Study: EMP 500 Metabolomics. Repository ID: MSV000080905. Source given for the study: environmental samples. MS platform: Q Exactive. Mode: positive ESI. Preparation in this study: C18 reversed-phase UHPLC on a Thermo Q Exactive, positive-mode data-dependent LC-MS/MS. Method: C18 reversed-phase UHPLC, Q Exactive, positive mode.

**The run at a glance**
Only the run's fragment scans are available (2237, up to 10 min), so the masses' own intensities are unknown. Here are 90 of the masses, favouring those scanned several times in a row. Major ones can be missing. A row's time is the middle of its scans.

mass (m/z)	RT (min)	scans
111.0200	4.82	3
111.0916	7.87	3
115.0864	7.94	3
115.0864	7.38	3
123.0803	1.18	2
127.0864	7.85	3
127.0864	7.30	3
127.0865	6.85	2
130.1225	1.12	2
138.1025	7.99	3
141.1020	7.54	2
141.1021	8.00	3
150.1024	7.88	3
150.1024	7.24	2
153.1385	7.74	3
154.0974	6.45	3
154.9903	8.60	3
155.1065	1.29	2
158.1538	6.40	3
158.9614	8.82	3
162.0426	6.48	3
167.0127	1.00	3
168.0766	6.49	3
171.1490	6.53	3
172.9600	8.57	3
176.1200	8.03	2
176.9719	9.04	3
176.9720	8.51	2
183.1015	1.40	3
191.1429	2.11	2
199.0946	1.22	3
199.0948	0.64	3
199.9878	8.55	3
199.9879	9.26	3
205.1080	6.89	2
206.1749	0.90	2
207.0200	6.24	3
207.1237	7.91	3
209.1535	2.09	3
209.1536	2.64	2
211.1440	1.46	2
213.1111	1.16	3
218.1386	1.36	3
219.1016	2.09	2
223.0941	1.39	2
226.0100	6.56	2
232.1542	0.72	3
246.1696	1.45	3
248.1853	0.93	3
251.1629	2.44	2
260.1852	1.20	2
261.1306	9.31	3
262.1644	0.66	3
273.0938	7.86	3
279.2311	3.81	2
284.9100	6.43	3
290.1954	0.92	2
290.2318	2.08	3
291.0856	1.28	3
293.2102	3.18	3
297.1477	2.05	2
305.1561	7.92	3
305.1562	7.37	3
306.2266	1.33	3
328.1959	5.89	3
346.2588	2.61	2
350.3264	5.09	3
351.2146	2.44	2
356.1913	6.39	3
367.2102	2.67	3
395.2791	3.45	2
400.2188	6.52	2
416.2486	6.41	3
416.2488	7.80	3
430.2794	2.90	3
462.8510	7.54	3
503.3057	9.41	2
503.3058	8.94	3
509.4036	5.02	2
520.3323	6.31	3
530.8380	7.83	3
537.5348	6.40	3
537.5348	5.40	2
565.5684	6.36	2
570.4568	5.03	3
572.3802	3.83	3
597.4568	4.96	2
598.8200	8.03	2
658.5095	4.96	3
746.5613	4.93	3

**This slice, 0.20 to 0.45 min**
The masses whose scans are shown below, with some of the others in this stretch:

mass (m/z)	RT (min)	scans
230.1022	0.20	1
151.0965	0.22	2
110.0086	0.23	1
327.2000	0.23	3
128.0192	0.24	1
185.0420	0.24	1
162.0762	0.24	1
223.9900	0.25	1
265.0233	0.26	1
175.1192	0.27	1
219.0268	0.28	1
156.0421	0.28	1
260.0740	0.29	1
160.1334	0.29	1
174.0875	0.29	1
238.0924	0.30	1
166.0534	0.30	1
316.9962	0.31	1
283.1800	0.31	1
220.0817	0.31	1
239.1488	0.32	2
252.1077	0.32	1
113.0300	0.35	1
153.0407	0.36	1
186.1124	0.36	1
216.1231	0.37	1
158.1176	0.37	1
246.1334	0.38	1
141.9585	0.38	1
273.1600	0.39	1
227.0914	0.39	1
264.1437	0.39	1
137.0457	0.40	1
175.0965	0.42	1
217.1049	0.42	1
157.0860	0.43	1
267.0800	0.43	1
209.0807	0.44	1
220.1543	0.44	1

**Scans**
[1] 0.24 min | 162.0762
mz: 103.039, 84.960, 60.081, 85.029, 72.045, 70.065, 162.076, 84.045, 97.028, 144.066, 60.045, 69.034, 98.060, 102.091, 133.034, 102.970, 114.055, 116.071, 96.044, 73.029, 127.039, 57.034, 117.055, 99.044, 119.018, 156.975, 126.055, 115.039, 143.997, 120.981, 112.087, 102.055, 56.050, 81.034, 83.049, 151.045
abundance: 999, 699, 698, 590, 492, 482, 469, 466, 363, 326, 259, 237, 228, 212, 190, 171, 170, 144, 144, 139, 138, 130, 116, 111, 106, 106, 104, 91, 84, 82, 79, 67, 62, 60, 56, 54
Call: Ion formula C6H12NO4+; adduct and structure open.
Assigned peaks: 162.076 C6H12NO4+ precursor | 144.066 C6H10NO3+ | 127.039 C6H7O3+ | 126.055 C6H8NO2+ | 117.055 C5H9O3+ | 116.071 C5H10NO2+ | 115.039 C5H7O3+ | 114.055 C5H8NO2+ | 103.039 C4H7O3+ | 102.055 C4H8NO2+ | 99.044 C5H7O2+ | 98.060 C5H8NO+ | 97.028 C5H5O2+ | 96.044 C5H6NO+ | 85.029 C4H5O2+ | 84.045 C4H6NO+ | 83.049 C5H7O+ | 81.034 C5H5O+ | 73.029 C3H5O2+ | 72.045 C3H6NO+ | 70.065 C4H8N+ | 69.034 C4H5O+ | 60.081 C3H10N+ | 60.045 C2H6NO+ | 57.034 C3H5O+ | 56.050 C3H6N+
Candidates for C6H13NO5 [M+H-H2O]+, with the chance of each: Glucosamine, NC1C(O)OC(CO)C(O)C1O: 0.14 | 2-amino-6-(hydroxymethyl)oxane-3,4,5-triol, NC1OC(CO)C(O)C(O)C1O: 0.11 | 3-amino-3-deoxy-glucopyranose, NC1C(O)C(O)OC(CO)C1O: 0.07 | other: 0.68

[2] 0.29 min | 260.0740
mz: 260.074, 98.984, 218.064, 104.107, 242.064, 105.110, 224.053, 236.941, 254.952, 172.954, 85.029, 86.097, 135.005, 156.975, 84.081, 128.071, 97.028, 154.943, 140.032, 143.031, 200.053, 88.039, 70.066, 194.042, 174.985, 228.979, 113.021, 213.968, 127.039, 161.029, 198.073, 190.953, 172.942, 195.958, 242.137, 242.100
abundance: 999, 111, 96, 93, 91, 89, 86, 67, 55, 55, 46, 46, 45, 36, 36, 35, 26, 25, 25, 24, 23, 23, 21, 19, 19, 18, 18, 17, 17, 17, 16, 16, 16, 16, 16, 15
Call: Ion formula probably C8H15NNaO7+.
Assigned peaks: 260.074 C8H15NNaO7+ precursor | 242.064 C8H13NNaO6+ | 218.064 C6H13NNaO6+ | 200.053 C6H11NNaO5+ | 198.073 C7H13NNaO4+ | 156.975 C3H2NaO6+ | 143.031 C4H8NaO4+ | 140.032 C4H7NNaO3+ | 128.071 C6H10NO2+ | 127.039 C6H7O3+ | 113.021 C3H6NaO3+ | 104.107 C5H14NO+ | 97.028 C5H5O2+ | 88.039 C3H6NO2+ | 86.097 C5H12N+ | 85.029 C4H5O2+ | 84.081 C5H10N+ | 70.066 C4H8N+
Candidates for C8H15NO7 [M+Na]+, with the chance of each: N-acetyl-glucosaminic acid, CC(=O)NC(C(=O)O)C(O)C(O)C(O)CO: 0.10 | Fructosyl-glycine, O=C(O)CNCC(=O)C(O)C(O)C(O)CO: 0.05 | other: 0.85

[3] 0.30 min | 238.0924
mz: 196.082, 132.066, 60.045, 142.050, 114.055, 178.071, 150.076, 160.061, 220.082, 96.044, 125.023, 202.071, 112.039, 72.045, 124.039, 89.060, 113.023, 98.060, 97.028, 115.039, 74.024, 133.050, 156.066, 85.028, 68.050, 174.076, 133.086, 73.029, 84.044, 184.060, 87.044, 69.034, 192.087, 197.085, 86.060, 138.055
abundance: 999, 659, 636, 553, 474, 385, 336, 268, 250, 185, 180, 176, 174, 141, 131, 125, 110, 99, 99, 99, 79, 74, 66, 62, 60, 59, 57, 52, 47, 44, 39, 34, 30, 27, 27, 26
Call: Ion formula C8H16NO7+; adduct and structure open. Class: Carboxylic acids and derivatives.
Assigned peaks: 220.082 C8H14NO6+ | 202.071 C8H12NO5+ | 196.082 C6H14NO6+ | 184.060 C8H10NO4+ | 178.071 C6H12NO5+ | 174.076 C7H12NO4+ | 160.061 C6H10NO4+ | 156.066 C7H10NO3+ | 150.076 C5H12NO4+ | 142.050 C6H8NO3+ | 133.086 C6H13O3+ | 133.050 C5H9O4+ | 132.066 C5H10NO3+ | 125.023 C6H5O3+ | 124.039 C6H6NO2+ | 115.039 C5H7O3+ | 114.055 C5H8NO2+ | 113.023 C5H5O3+ | 112.039 C5H6NO2+ | 98.060 C5H8NO+ | 97.028 C5H5O2+ | 96.044 C5H6NO+ | 89.060 C4H9O2+ | 85.028 C4H5O2+ | 84.044 C4H6NO+ | 74.024 C2H4NO2+ | 73.029 C3H5O2+ | 72.045 C3H6NO+ | 68.050 C4H6N+ | 60.045 C2H6NO+

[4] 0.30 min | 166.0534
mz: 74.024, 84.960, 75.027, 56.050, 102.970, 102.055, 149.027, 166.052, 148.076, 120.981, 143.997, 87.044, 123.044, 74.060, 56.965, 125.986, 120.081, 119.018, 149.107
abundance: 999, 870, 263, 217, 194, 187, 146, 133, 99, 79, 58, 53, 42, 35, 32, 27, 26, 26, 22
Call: [M+H]+ of C5H11NO3S, probably Methionine sulfoxide, C[S+]([O-])CCC(N)C(=O)O.
Assigned peaks: 166.052 C5H12NO3S+ precursor | 149.027 C5H9O3S+ | 102.055 C4H8NO2+ from *CCC(N)C(=O)O | 87.044 C4H7O2+ | 74.024 C2H4NO2+ | 56.050 C3H6N+
Candidates for C5H11NO3S [M+H]+, with the chance of each: Methionine sulfoxide, C[S+]([O-])CCC(N)C(=O)O: 0.80 | other: 0.20

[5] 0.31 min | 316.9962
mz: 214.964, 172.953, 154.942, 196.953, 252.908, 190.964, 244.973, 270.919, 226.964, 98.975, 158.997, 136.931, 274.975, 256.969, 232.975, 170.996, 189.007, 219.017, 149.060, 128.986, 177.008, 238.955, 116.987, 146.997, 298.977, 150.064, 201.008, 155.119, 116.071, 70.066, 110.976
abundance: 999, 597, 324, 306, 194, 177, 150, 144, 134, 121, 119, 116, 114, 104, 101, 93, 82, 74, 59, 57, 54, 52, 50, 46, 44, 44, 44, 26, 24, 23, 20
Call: Reads as inorganic or metal-containing ion.

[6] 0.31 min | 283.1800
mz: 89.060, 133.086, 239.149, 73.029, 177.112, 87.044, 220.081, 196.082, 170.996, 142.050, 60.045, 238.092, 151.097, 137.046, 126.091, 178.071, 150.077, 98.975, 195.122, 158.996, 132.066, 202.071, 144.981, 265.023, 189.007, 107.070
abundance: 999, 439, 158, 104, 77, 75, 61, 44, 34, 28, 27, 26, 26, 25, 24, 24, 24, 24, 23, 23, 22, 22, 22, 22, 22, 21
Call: Low-mass fragments fit 89.060 C4H9O2+, 73.029 C3H5O2+. Commonly read as 89.060 (polyethylene glycol unit), though other structures fit.

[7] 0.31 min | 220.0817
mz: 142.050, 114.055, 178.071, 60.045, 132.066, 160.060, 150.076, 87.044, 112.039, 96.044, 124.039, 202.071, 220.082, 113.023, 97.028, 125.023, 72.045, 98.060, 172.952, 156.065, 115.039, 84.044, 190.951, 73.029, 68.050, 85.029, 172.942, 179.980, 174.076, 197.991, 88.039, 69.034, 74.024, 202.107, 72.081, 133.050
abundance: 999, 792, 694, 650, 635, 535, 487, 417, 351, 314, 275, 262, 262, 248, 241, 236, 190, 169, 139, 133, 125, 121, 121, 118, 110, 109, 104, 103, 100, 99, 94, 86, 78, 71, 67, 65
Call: Ion formula C8H14NO6+; adduct and structure open.
Assigned peaks: 220.082 C8H14NO6+ precursor | 202.071 C8H12NO5+ | 178.071 C6H12NO5+ | 174.076 C7H12NO4+ | 160.060 C6H10NO4+ | 156.065 C7H10NO3+ | 150.076 C5H12NO4+ | 142.050 C6H8NO3+ | 133.050 C5H9O4+ | 132.066 C5H10NO3+ | 125.023 C6H5O3+ | 124.039 C6H6NO2+ | 115.039 C5H7O3+ | 114.055 C5H8NO2+ | 113.023 C5H5O3+ | 112.039 C5H6NO2+ | 98.060 C5H8NO+ | 97.028 C5H5O2+ | 96.044 C5H6NO+ | 88.039 C3H6NO2+ | 87.044 C4H7O2+ | 85.029 C4H5O2+ | 84.044 C4H6NO+ | 74.024 C2H4NO2+ | 73.029 C3H5O2+ | 72.081 C4H10N+ | 72.045 C3H6NO+ | 69.034 C4H5O+ | 68.050 C4H6N+ | 60.045 C2H6NO+

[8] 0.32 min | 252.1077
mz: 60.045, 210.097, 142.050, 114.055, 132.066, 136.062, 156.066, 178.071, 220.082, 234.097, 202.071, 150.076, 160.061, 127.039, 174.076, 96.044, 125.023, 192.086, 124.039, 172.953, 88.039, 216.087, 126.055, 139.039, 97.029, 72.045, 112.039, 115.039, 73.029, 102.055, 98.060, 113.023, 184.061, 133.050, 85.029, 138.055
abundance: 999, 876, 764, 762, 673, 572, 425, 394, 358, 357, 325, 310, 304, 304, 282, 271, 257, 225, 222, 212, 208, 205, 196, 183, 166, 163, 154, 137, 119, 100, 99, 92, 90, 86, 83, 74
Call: C9H18NO7+; most likely C9H17NO7 as [M+H]+. No structure assigned.
Assigned peaks: 234.097 C9H16NO6+ | 220.082 C8H14NO6+ | 216.087 C9H14NO5+ | 210.097 C7H16NO6+ | 202.071 C8H12NO5+ | 192.086 C7H14NO5+ | 184.061 C8H10NO4+ | 178.071 C6H12NO5+ | 174.076 C7H12NO4+ | 160.061 C6H10NO4+ | 156.066 C7H10NO3+ | 150.076 C5H12NO4+ | 142.050 C6H8NO3+ | 139.039 C7H7O3+ | 138.055 C7H8NO2+ | 133.050 C5H9O4+ | 132.066 C5H10NO3+ | 127.039 C6H7O3+ | 126.055 C6H8NO2+ | 125.023 C6H5O3+ | 124.039 C6H6NO2+ | 115.039 C5H7O3+ | 114.055 C5H8NO2+ | 113.023 C5H5O3+ | 112.039 C5H6NO2+ | 102.055 C4H8NO2+ | 98.060 C5H8NO+ | 97.029 C5H5O2+ | 96.044 C5H6NO+ | 88.039 C3H6NO2+ | 85.029 C4H5O2+ | 73.029 C3H5O2+ | 72.045 C3H6NO+ | 60.045 C2H6NO+

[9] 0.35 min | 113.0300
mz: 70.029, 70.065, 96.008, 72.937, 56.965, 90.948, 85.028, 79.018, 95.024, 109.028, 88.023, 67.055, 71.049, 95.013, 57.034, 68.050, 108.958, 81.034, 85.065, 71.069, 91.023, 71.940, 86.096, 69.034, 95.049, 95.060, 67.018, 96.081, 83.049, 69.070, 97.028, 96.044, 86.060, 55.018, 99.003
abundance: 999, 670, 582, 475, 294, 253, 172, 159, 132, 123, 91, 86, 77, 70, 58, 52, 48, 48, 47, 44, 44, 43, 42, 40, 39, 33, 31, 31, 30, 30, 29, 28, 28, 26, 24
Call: Low-mass fragments fit 68.050 C4H6N+, 67.055 C5H7+.

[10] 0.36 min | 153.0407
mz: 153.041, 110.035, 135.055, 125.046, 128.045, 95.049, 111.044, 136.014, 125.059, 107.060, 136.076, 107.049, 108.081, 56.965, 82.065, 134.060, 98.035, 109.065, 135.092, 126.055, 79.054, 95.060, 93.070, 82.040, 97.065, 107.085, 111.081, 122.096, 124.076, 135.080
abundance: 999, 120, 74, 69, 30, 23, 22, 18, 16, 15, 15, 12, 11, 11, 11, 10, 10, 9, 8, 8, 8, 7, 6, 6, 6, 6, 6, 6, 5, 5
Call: C5H5N4O2+; most likely C5H4N4O2 as [M+H]+. No structure assigned.

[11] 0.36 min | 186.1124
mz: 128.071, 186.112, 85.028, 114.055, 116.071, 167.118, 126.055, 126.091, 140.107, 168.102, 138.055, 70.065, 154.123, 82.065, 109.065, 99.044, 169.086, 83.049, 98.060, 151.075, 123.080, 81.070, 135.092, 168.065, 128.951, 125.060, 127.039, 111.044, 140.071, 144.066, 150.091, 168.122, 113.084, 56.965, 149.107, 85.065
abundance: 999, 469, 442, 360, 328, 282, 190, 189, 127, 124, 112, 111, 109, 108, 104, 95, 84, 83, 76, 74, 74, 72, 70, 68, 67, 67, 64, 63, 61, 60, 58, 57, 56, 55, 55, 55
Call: C9H16NO3+; most likely C9H15NO3 as [M+H]+. No structure assigned.
Assigned peaks: 186.112 C9H16NO3+ precursor | 169.086 C9H13O3+ | 168.102 C9H14NO2+ | 151.075 C9H11O2+ | 150.091 C9H12NO+ | 144.066 C6H10NO3+ | 140.107 C8H14NO+ | 140.071 C7H10NO2+ | 138.055 C7H8NO2+ | 128.071 C6H10NO2+ | 127.039 C6H7O3+ | 126.091 C7H12NO+ | 126.055 C6H8NO2+ | 125.060 C7H9O2+ | 123.080 C8H11O+ | 116.071 C5H10NO2+ | 114.055 C5H8NO2+ | 111.044 C6H7O2+ | 109.065 C7H9O+ | 99.044 C5H7O2+ | 98.060 C5H8NO+ | 85.065 C5H9O+ | 85.028 C4H5O2+ | 83.049 C5H7O+ | 82.065 C5H8N+ | 81.070 C6H9+ | 70.065 C4H8N+

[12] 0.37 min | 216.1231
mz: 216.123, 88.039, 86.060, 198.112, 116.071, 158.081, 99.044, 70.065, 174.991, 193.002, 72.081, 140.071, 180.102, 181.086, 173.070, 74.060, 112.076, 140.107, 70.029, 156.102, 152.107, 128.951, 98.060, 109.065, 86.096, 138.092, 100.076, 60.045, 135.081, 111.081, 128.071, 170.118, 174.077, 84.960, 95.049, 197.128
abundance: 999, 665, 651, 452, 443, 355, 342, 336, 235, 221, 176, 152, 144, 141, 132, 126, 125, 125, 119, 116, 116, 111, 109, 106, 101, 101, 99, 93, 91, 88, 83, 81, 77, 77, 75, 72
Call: C10H18NO4+; most likely C10H17NO4 as [M+H]+. No structure assigned.
Assigned peaks: 216.123 C10H18NO4+ precursor | 198.112 C10H16NO3+ | 181.086 C10H13O3+ | 180.102 C10H14NO2+ | 174.077 C7H12NO4+ | 170.118 C9H16NO2+ | 158.081 C7H12NO3+ | 156.102 C8H14NO2+ | 152.107 C9H14NO+ | 140.107 C8H14NO+ | 140.071 C7H10NO2+ | 138.092 C8H12NO+ | 135.081 C9H11O+ | 128.071 C6H10NO2+ | 116.071 C5H10NO2+ | 112.076 C6H10NO+ | 111.081 C7H11O+ | 109.065 C7H9O+ | 100.076 C5H10NO+ | 99.044 C5H7O2+ | 98.060 C5H8NO+ | 95.049 C6H7O+ | 88.039 C3H6NO2+ | 86.096 C5H12N+ | 86.060 C4H8NO+ | 74.060 C3H8NO+ | 72.081 C4H10N+ | 70.065 C4H8N+ | 70.029 C3H4NO+ | 60.045 C2H6NO+

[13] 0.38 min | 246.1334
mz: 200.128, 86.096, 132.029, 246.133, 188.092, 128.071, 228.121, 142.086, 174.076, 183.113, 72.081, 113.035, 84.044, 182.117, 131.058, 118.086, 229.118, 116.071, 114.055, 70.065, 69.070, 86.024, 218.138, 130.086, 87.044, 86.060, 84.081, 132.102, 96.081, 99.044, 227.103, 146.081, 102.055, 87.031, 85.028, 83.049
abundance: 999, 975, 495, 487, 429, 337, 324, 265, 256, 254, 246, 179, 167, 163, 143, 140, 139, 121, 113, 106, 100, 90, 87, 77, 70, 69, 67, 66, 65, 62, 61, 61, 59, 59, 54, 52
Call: C11H20NO5+; most likely C11H19NO5 as [M+H]+. No structure assigned. Class: Carboxylic acids and derivatives.
Assigned peaks: 246.133 C11H20NO5+ precursor | 218.138 C10H20NO4+ | 200.128 C10H18NO3+ | 188.092 C8H14NO4+ | 182.117 C10H16NO2+ | 174.076 C7H12NO4+ | 146.081 C6H12NO3+ | 142.086 C7H12NO2+ | 132.102 C6H14NO2+ | 132.029 C4H6NO4+ | 130.086 C6H12NO2+ | 128.071 C6H10NO2+ | 118.086 C5H12NO2+ | 116.071 C5H10NO2+ | 114.055 C5H8NO2+ | 102.055 C4H8NO2+ | 99.044 C5H7O2+ | 96.081 C6H10N+ | 87.044 C4H7O2+ | 86.096 C5H12N+ | 86.060 C4H8NO+ | 86.024 C3H4NO2+ | 85.028 C4H5O2+ | 84.081 C5H10N+ | 84.044 C4H6NO+ | 83.049 C5H7O+ | 72.081 C4H10N+ | 70.065 C4H8N+ | 69.070 C5H9+
Candidates for C11H19NO5 [M+H]+, with the chance of each: CC(=O)CC(NC(CC(C)C)C(=O)O)C(=O)O (in silico): 0.13 | CC(C)CC(C(=O)O)N1CC(O)CC1C(=O)O: 0.08 | other: 0.79

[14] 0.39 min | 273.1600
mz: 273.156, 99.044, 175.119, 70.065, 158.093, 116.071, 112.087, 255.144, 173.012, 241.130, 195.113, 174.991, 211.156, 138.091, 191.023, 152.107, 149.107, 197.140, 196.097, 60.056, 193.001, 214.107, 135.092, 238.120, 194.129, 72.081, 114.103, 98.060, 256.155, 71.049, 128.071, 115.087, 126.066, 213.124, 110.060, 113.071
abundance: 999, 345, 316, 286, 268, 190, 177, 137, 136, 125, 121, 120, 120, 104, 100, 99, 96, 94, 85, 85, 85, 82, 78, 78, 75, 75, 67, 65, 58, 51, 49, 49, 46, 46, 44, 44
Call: Neutral losses: C6H6 to 195.113. Low-mass fragments fit 149.107 C9H13N2+, 135.092 C8H11N2+, 128.071 C6H10NO2+, 116.071 C5H10NO2+, 115.087 C5H11N2O+, 113.071 C5H9N2O+, 72.081 C4H10N+, 71.049 C4H7O+, 70.065 C4H8N+. Commonly read as 70.065 (proline immonium), though other structures fit.

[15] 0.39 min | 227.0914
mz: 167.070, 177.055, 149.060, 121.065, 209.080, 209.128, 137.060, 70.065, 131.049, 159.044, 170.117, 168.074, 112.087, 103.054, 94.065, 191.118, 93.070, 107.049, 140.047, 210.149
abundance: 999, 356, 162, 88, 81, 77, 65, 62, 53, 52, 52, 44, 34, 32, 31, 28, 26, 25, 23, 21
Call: C11H15O5+; most likely C11H14O5 as [M+H]+. No structure assigned.
Assigned peaks: 209.080 C11H13O4+ | 177.055 C10H9O3+ | 167.070 C9H11O3+ | 159.044 C10H7O2+ | 149.060 C9H9O2+ | 137.060 C8H9O2+ | 131.049 C9H7O+ | 121.065 C8H9O+

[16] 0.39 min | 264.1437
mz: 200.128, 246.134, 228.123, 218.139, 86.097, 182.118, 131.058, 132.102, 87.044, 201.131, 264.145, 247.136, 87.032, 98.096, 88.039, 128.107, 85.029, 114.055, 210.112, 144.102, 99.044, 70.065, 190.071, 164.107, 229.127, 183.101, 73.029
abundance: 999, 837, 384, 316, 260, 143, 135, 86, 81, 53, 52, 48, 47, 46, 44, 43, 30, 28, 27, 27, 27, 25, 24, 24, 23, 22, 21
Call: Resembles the [M+H]+ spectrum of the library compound (CC(C)CC(NC(C=O)C(O)C(O)C(O)CO)C(=O)O, m/z 294.1547); the precursor differs by -CH2O. Formula C11H21NO6, [M+H]+. The link is tentative.
Assigned peaks: 264.145 C11H22NO6+ precursor | 246.134 C11H20NO5+ | 228.123 C11H18NO4+ | 218.139 C10H20NO4+ | 210.112 C11H16NO3+ | 200.128 C10H18NO3+ | 190.071 C7H12NO5+ | 182.118 C10H16NO2+ | 164.107 C10H14NO+ | 144.102 C7H14NO2+ | 132.102 C6H14NO2+ | 128.107 C7H14NO+ | 114.055 C5H8NO2+ | 99.044 C5H7O2+ | 98.096 C6H12N+ | 88.039 C3H6NO2+ | 87.044 C4H7O2+ | 86.097 C5H12N+ | 85.029 C4H5O2+

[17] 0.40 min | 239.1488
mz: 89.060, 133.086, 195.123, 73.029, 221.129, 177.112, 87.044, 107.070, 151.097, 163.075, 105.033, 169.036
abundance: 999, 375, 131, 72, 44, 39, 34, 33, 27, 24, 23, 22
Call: [M+H]+ of C10H22O6, probably pentaethylene glycol, OCCOCCOCCOCCOCCO.
Assigned peaks: 195.123 C8H19O5+ | 133.086 C6H13O3+ from *CCOCCOCCO | 89.060 C4H9O2+ from *CCOCCO | 73.029 C3H5O2+
Candidates for C10H22O6 [M+H]+, with the chance of each: pentaethylene glycol, OCCOCCOCCOCCOCCO: 0.86 | other: 0.14

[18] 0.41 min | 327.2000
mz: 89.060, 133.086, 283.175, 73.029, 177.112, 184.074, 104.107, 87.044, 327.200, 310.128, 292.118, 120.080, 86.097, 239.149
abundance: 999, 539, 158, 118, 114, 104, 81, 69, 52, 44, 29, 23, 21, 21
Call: [M+H]+ of C14H30O8, probably heptaethylene glycol, OCCOCCOCCOCCOCCOCCOCCO.
Assigned peaks: 327.200 C14H31O8+ precursor | 283.175 C12H27O7+ | 177.112 C8H17O4+ from *CCOCCOCCOCCO | 133.086 C6H13O3+ from *CCOCCOCCO | 89.060 C4H9O2+ from *CCOCCO | 87.044 C4H7O2+ | 73.029 C3H5O2+
Candidates for C14H30O8 [M+H]+, with the chance of each: heptaethylene glycol, OCCOCCOCCOCCOCCOCCOCCO: 0.73 | other: 0.27

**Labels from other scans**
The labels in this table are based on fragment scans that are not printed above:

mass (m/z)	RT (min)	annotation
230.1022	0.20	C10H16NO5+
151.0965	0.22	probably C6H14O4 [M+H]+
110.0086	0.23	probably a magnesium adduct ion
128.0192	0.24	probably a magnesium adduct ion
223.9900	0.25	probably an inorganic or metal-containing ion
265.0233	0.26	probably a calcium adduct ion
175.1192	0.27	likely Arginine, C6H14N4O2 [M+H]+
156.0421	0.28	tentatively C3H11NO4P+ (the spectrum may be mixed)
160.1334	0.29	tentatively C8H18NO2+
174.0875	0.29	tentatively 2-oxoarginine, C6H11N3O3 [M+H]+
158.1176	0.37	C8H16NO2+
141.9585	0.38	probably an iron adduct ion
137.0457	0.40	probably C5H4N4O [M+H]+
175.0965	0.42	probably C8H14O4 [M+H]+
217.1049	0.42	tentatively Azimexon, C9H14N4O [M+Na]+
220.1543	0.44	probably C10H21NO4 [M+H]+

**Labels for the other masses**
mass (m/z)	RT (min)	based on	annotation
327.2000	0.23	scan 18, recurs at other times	likely heptaethylene glycol, C14H30O8 [M+H]+, usually a lab contaminant (perhaps background, or a peak's tail)
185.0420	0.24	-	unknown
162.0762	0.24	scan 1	C6H12NO4+
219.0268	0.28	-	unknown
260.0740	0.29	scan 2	tentatively C8H15NNaO7+
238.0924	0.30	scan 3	C8H16NO7+
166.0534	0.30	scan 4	likely Methionine sulfoxide, C5H11NO3S [M+H]+
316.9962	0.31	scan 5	probably an inorganic or metal-containing ion
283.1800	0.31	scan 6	unknown
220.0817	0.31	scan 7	C8H14NO6+
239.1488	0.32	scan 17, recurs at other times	likely pentaethylene glycol, C10H22O6 [M+H]+, usually a lab contaminant (perhaps background, or a peak's tail)
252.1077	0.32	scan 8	probably C9H17NO7 [M+H]+
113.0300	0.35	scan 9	unknown
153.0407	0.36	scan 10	probably C5H4N4O2 [M+H]+
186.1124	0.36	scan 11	probably C9H15NO3 [M+H]+
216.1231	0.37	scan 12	probably C10H17NO4 [M+H]+
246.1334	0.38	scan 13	probably C11H19NO5 [M+H]+
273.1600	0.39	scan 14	unknown
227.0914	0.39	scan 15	probably C11H14O5 [M+H]+
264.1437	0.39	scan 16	probably C11H21NO6 [M+H]+
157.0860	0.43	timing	probably [M+H-H2O]+ of the molecule that gives 175.0965 (C8H14O4)
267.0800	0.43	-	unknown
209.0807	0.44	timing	probably [M+H-H2O]+ of the molecule that gives 227.0914 (C11H14O5)

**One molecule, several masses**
- At 0.39 min, 2 masses probably come from one molecule, C11H14O5: 227.0914 [M+H]+ and 209.0807 [M+H-H2O]+.
- At 0.42 min, 2 masses probably come from one molecule, C8H14O4: 175.0965 [M+H]+ and 157.0860 [M+H-H2O]+.